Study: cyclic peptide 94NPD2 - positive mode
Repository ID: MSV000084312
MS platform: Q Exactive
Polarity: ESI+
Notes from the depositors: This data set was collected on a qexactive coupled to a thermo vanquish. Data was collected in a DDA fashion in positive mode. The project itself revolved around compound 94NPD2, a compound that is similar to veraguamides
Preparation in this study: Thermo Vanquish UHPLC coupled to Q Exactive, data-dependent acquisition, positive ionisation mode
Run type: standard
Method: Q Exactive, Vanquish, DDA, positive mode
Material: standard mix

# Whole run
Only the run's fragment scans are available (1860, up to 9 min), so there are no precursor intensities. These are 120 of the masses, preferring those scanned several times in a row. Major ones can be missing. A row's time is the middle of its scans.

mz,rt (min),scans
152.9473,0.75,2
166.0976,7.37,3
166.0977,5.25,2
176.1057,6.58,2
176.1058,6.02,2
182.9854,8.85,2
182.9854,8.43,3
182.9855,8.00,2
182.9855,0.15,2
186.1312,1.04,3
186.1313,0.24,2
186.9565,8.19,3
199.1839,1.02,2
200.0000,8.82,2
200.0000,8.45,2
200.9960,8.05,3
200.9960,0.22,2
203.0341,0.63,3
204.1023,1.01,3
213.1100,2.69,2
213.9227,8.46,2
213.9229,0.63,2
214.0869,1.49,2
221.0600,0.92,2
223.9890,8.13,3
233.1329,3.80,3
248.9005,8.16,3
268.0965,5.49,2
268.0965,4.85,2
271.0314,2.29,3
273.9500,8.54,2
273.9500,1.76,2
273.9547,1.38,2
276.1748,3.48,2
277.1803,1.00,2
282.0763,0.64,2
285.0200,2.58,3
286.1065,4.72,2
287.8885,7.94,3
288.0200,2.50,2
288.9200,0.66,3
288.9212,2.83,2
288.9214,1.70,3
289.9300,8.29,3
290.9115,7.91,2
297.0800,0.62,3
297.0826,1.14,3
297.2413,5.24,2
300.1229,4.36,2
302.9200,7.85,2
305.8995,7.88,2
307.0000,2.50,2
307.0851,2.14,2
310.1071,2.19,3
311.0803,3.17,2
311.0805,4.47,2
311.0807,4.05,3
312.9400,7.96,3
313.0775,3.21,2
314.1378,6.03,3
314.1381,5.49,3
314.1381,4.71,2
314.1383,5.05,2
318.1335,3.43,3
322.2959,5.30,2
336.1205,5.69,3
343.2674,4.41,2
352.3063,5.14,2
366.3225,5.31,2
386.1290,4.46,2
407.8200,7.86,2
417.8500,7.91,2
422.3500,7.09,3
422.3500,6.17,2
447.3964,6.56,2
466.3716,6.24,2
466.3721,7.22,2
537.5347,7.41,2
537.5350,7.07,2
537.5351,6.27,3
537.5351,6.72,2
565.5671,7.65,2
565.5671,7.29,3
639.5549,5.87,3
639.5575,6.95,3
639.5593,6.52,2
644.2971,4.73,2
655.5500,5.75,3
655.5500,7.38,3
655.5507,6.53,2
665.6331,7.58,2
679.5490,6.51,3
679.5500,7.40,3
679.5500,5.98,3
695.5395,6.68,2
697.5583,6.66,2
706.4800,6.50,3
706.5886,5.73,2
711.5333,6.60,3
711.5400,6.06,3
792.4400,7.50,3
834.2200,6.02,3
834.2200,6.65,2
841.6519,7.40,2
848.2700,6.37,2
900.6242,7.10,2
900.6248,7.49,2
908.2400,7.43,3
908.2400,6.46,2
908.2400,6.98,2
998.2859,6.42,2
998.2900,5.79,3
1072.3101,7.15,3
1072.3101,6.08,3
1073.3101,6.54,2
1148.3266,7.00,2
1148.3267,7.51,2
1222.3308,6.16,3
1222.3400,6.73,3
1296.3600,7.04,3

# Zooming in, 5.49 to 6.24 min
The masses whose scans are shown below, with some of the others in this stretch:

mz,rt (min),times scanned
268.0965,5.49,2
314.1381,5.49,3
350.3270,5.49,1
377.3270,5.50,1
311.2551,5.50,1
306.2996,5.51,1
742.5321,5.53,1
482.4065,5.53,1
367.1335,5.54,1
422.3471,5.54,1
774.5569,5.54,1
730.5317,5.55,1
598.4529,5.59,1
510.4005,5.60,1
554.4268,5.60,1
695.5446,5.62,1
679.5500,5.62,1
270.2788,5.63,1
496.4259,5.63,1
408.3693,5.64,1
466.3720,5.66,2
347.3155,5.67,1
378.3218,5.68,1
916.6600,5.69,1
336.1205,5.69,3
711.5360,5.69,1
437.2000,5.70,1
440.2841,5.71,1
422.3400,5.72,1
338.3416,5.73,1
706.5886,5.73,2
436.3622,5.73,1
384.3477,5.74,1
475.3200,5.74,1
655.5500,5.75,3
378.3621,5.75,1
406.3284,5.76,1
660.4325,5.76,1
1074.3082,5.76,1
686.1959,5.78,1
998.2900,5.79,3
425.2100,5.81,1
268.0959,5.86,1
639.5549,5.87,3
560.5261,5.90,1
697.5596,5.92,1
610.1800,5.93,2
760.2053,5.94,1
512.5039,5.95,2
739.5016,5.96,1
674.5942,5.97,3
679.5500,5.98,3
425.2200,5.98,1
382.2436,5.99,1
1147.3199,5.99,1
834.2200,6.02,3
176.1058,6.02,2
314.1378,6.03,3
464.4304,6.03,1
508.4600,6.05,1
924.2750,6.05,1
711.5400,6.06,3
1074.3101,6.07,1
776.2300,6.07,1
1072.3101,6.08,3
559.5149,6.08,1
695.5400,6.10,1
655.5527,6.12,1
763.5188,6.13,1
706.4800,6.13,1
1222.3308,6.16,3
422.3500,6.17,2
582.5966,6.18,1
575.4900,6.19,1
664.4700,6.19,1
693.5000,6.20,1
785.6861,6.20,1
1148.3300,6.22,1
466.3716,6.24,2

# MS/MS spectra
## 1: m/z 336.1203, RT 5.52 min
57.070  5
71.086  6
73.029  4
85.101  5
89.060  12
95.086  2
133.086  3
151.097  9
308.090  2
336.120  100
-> Likely formula C18H19NO4 ([M+Na]+, ion C18H19NNaO4+).
Chance of each structure for C18H19NO4 [M+Na]+:
Coumarin 314, CCOC(=O)c1cc2cc3c4c(c2oc1=O)CCCN4CCC3 (0.18)
other (0.82)
Peaks:
57.070 = C4H9+
71.086 = C5H11+
73.029 = C3H5O2+
85.101 = C6H13+
95.086 = C7H11+
308.090 = C16H15NNaO4+ loss of C2H4
336.120 = precursor

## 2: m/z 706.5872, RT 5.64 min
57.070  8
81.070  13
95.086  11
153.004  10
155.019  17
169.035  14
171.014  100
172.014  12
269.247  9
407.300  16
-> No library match. Formula: undetermined. Fragments with one fitting formula: 95.086 C7H11+, 81.070 C6H9+, 57.070 C4H9+.

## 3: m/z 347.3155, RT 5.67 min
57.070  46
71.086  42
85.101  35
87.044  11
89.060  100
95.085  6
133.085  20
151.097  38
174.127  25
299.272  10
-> [M+H]+ of C20H42O4; a weak lead is 2-[2-(2-tetradecoxyethoxy)ethoxy]ethanol, CCCCCCCCCCCCCCOCCOCCOCCO or something close to it.
Peaks:
57.070 = C4H9+
71.086 = C5H11+
85.101 = C6H13+
87.044 = C4H7O2+
95.085 = C7H11+
151.097 = C6H15O4+

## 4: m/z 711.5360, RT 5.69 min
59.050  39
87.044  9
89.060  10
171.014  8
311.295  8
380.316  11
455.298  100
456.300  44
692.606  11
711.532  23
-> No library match. Formula: undetermined. Fragments with one fitting formula: 89.060 C4H9O2+, 87.044 C4H7O2+, 59.050 C3H7O+.

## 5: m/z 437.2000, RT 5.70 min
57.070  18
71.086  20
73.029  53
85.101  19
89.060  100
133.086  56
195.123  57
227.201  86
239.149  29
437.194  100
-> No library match. Formula candidates: C19H33O11+ 0.42; C23H33O6S+ 0.12. Fragments with one fitting formula: 89.060 C4H9O2+, 85.101 C6H13+, 73.029 C3H5O2+, 71.086 C5H11+, 57.070 C4H9+. Possible markers: 89.060 (polyethylene glycol unit).

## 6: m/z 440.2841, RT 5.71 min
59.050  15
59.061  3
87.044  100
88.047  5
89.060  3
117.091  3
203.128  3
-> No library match. Formula candidates: C20H42NO9+ 0.52. Top candidate: [M+NH4]+ of C20H38O9. If C20H42NO9+: peaks explained: 87.044 C4H7O2+, 59.050 C3H7O+.

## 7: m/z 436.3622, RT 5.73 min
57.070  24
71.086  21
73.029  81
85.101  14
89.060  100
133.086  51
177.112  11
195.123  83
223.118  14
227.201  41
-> Likely formula C23H46O6 ([M+NH4]+, ion C23H50NO6+).
Chance of each structure for C23H46O6 [M+NH4]+:
CCCCCCCCCCCCCCOCCOCCOCCOCCOC=O (in silico) (0.21)
other (0.79)
Peaks:
57.070 = C4H9+
71.086 = C5H11+
73.029 = C3H5O2+
85.101 = C6H13+
195.123 = C8H19O5+
223.118 = C9H19O6+
227.201 = C14H27O2+

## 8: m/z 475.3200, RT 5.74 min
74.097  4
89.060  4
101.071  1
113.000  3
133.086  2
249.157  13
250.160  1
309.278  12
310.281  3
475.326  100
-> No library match. Formula: undetermined. Fragments with one fitting formula: 101.071 C4H9N2O+, 89.060 C4H9O2+, 74.097 C4H12N+. Possible markers: 89.060 (polyethylene glycol unit).

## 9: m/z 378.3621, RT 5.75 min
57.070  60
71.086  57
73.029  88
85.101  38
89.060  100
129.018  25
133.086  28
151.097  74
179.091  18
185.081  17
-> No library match. Formula: undetermined. Fragments with one fitting formula: 89.060 C4H9O2+, 85.101 C6H13+, 73.029 C3H5O2+, 71.086 C5H11+, 57.070 C4H9+. Possible markers: 89.060 (polyethylene glycol unit).

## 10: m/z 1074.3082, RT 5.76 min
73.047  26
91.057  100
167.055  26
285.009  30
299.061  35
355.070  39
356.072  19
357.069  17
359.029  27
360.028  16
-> Likely siloxane background ion.

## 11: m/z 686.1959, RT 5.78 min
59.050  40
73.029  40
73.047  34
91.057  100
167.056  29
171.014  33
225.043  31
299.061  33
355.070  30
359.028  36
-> Likely siloxane background ion.

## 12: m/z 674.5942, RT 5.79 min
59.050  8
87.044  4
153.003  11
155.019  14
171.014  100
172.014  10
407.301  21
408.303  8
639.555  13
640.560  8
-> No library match. Formula: undetermined. Precursor loses H2O + NH3 to 639.555. Fragments with one fitting formula: 59.050 C3H7O+.

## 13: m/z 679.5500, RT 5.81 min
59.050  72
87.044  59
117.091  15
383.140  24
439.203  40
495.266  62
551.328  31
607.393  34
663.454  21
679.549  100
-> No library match. Formula: undetermined. Fragments with one fitting formula: 87.044 C4H7O2+, 59.050 C3H7O+.

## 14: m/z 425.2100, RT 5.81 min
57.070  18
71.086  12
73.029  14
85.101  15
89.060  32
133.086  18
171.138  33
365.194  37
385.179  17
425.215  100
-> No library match. Formula candidates: C22H34O6P+ 0.29. Fragments with one fitting formula: 89.060 C4H9O2+, 85.101 C6H13+, 73.029 C3H5O2+, 71.086 C5H11+, 57.070 C4H9+. Possible markers: 89.060 (polyethylene glycol unit).

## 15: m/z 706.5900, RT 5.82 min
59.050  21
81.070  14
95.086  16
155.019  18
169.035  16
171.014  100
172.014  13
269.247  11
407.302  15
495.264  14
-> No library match. Formula: undetermined. Fragments with one fitting formula: 95.086 C7H11+, 81.070 C6H9+, 59.050 C3H7O+.

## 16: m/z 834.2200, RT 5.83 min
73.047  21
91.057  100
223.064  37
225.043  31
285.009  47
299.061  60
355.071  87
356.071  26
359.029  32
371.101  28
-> Likely siloxane background ion.

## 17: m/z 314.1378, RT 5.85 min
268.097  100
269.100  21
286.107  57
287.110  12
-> [M+H]+ of C18H19NO4, probably Coumarin 314, CCOC(=O)c1cc2cc3c4c(c2oc1=O)CCCN4CCC3.
Chance of each structure for C18H19NO4 [M+H]+:
Coumarin 314, CCOC(=O)c1cc2cc3c4c(c2oc1=O)CCCN4CCC3 (0.87)
other (0.13)
Peaks:
268.097 = C16H14NO3+ loss of C2H6O
286.107 = C16H16NO4+ loss of C2H4

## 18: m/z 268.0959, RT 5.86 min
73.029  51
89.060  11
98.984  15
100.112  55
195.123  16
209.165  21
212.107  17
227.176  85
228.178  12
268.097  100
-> Tentative composition C16H14NO3+. May be an in-source fragment.

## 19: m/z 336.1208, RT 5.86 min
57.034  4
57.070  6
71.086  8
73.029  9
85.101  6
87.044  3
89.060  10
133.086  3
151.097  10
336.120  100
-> Likely formula C18H19NO4 ([M+Na]+, ion C18H19NNaO4+).
Chance of each structure for C18H19NO4 [M+Na]+:
Coumarin 314, CCOC(=O)c1cc2cc3c4c(c2oc1=O)CCCN4CCC3 (0.18)
other (0.82)
Peaks:
57.034 = C3H5O+
57.070 = C4H9+
71.086 = C5H11+
73.029 = C3H5O2+
85.101 = C6H13+
87.044 = C4H7O2+
336.120 = precursor

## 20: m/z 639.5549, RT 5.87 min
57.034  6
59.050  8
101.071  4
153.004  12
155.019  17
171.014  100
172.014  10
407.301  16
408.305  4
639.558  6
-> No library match. Formula: undetermined. Fragments with one fitting formula: 59.050 C3H7O+, 57.034 C3H5O+.

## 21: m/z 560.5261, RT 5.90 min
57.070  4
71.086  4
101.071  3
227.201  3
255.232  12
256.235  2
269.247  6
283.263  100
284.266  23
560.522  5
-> Tentative composition C33H70NO5+.
Peaks:
255.232 = C16H31O2+
269.247 = C17H33O2+
283.263 = C18H35O2+
560.522 = precursor

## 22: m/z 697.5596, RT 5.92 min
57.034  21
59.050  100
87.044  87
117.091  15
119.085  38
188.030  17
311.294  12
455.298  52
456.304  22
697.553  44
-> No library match. Formula candidates: C39H78NaO8+ 0.19. Fragments with one fitting formula: 119.085 C9H11+, 87.044 C4H7O2+, 59.050 C3H7O+, 57.034 C3H5O+.

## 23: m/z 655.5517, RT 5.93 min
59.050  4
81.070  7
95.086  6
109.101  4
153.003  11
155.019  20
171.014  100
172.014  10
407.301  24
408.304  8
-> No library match. Formula: undetermined. Fragments with one fitting formula: 95.086 C7H11+, 81.070 C6H9+.

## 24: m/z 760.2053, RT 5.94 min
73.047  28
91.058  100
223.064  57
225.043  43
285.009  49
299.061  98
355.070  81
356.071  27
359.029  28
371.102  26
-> Likely siloxane background ion.

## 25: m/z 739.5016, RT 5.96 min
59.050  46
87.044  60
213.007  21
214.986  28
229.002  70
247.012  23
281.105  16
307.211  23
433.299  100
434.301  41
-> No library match. Formula candidates: C40H72N2O8P+ 0.09. Fragments with one fitting formula: 87.044 C4H7O2+, 59.050 C3H7O+.

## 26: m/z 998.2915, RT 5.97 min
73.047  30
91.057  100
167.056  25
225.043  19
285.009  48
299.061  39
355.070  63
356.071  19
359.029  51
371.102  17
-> Likely siloxane background ion.

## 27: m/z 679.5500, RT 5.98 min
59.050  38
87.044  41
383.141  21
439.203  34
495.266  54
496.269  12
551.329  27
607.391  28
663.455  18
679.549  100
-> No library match. Formula: undetermined. Fragments with one fitting formula: 87.044 C4H7O2+, 59.050 C3H7O+.

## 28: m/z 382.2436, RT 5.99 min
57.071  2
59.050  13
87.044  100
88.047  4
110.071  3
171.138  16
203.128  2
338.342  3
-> Likely formula C17H32O8 ([M+NH4]+, ion C17H36NO8+). This scan alone may not settle the call.
Peaks:
59.050 = C3H7O+
87.044 = C4H7O2+
171.138 = C10H19O2+

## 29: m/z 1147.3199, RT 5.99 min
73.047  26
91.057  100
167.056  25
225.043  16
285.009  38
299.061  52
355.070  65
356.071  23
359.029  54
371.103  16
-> Likely siloxane background ion.

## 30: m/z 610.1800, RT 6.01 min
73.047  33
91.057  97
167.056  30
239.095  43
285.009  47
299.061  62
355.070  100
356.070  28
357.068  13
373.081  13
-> Likely siloxane background ion.

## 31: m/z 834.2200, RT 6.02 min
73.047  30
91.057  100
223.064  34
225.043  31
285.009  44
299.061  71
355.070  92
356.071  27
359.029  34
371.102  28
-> Likely siloxane background ion.

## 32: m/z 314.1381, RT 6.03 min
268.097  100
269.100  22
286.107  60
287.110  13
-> [M+H]+ of C18H19NO4, probably Coumarin 314, CCOC(=O)c1cc2cc3c4c(c2oc1=O)CCCN4CCC3. Class: Coumarins and derivatives.
Chance of each structure for C18H19NO4 [M+H]+:
Coumarin 314, CCOC(=O)c1cc2cc3c4c(c2oc1=O)CCCN4CCC3 (0.87)
other (0.13)
Peaks:
268.097 = C16H14NO3+ loss of C2H6O
286.107 = C16H16NO4+ loss of C2H4

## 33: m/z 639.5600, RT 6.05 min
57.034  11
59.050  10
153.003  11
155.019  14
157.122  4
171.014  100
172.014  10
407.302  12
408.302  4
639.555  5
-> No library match. Formula: undetermined. Fragments with one fitting formula: 59.050 C3H7O+, 57.034 C3H5O+.

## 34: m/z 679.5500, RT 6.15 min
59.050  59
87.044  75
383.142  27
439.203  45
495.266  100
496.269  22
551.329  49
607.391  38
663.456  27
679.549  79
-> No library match. Formula: undetermined. Fragments with one fitting formula: 87.044 C4H7O2+, 59.050 C3H7O+.

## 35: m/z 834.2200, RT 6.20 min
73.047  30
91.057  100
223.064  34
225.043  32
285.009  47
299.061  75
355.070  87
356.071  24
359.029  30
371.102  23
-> Likely siloxane background ion.

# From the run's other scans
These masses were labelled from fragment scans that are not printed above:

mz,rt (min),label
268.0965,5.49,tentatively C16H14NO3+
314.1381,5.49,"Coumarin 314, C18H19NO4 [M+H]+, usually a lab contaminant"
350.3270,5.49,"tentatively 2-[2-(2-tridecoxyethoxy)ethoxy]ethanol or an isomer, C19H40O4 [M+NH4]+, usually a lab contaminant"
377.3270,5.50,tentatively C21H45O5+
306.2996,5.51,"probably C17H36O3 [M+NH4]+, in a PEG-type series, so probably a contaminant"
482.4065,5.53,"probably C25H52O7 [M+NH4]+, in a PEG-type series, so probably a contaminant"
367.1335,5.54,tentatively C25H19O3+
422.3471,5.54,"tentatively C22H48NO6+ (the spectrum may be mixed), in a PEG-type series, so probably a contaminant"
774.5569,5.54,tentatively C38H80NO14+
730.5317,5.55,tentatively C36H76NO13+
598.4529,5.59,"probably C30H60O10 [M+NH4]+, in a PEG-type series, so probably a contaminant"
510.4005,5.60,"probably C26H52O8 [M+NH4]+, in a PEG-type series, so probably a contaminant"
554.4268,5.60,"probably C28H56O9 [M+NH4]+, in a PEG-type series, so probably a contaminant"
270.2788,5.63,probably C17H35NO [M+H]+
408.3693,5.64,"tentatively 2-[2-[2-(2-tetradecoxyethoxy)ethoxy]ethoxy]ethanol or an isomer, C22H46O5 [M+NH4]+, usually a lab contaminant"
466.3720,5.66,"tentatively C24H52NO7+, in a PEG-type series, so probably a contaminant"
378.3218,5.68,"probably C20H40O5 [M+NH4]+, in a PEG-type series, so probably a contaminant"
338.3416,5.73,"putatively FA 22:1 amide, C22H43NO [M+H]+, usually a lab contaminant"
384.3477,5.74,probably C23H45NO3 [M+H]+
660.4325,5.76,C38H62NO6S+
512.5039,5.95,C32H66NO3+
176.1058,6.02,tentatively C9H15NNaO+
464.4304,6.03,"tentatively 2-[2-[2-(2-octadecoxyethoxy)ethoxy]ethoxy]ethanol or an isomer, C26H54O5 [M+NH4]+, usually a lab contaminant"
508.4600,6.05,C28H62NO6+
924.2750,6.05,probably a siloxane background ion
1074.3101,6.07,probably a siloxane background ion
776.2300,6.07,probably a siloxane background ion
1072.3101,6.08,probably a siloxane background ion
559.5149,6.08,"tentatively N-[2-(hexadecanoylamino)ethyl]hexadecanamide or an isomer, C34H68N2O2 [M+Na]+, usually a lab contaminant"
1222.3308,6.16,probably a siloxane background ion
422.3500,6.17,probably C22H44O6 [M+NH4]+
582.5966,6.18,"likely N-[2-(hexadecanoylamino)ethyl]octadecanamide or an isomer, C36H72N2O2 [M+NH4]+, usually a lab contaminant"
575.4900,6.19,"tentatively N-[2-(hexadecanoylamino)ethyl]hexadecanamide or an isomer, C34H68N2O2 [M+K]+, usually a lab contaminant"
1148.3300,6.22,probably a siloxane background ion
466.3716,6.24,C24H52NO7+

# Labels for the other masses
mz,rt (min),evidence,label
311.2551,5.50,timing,"probably [M+Na]+ of the molecule that gives 306.2996 (C17H36O3), in a PEG-type series, so probably a contaminant"
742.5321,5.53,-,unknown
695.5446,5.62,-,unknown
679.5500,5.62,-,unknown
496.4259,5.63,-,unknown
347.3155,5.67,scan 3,"tentatively 2-[2-(2-tetradecoxyethoxy)ethoxy]ethanol or an isomer, C20H42O4 [M+H]+, usually a lab contaminant"
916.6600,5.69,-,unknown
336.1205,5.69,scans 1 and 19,probably C18H19NO4 [M+Na]+
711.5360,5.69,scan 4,unknown
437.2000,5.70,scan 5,unknown
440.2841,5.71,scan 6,unknown
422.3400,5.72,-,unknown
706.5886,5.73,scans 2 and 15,unknown
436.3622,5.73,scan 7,probably C23H46O6 [M+NH4]+
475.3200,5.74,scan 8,unknown
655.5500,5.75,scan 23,unknown
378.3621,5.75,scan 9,unknown
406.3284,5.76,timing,probably [M+Na]+ of the molecule that gives 384.3477 (C23H45NO3)
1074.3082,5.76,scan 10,probably a siloxane background ion
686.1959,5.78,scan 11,probably a siloxane background ion
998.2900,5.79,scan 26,probably a siloxane background ion
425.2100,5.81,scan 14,unknown
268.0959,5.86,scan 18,tentatively C16H14NO3+
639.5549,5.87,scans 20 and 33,unknown
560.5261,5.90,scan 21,tentatively C33H70NO5+
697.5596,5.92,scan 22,unknown
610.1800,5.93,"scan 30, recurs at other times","probably a siloxane background ion (perhaps background, or a peak's tail)"
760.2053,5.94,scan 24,probably a siloxane background ion
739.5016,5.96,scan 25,unknown
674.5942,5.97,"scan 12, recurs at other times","unknown (perhaps background, or a peak's tail)"
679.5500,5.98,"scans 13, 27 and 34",unknown
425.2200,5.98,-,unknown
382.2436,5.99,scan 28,probably C17H32O8 [M+NH4]+
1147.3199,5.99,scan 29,probably a siloxane background ion
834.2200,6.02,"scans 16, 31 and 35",probably a siloxane background ion
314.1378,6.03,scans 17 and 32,"likely Coumarin 314, C18H19NO4 [M+H]+, usually a lab contaminant"
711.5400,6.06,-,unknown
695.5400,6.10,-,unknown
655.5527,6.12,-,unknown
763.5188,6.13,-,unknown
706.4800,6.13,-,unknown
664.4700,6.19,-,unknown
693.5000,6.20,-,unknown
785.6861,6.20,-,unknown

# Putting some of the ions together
- At 5.51 min, 2 masses probably come from one molecule, C17H36O3, in a PEG-type series, so probably a contaminant: 306.2996 [M+NH4]+ and 311.2551 [M+Na]+.
- At 5.74 min, 2 masses probably come from one molecule, C23H45NO3: 384.3477 [M+H]+ and 406.3284 [M+Na]+.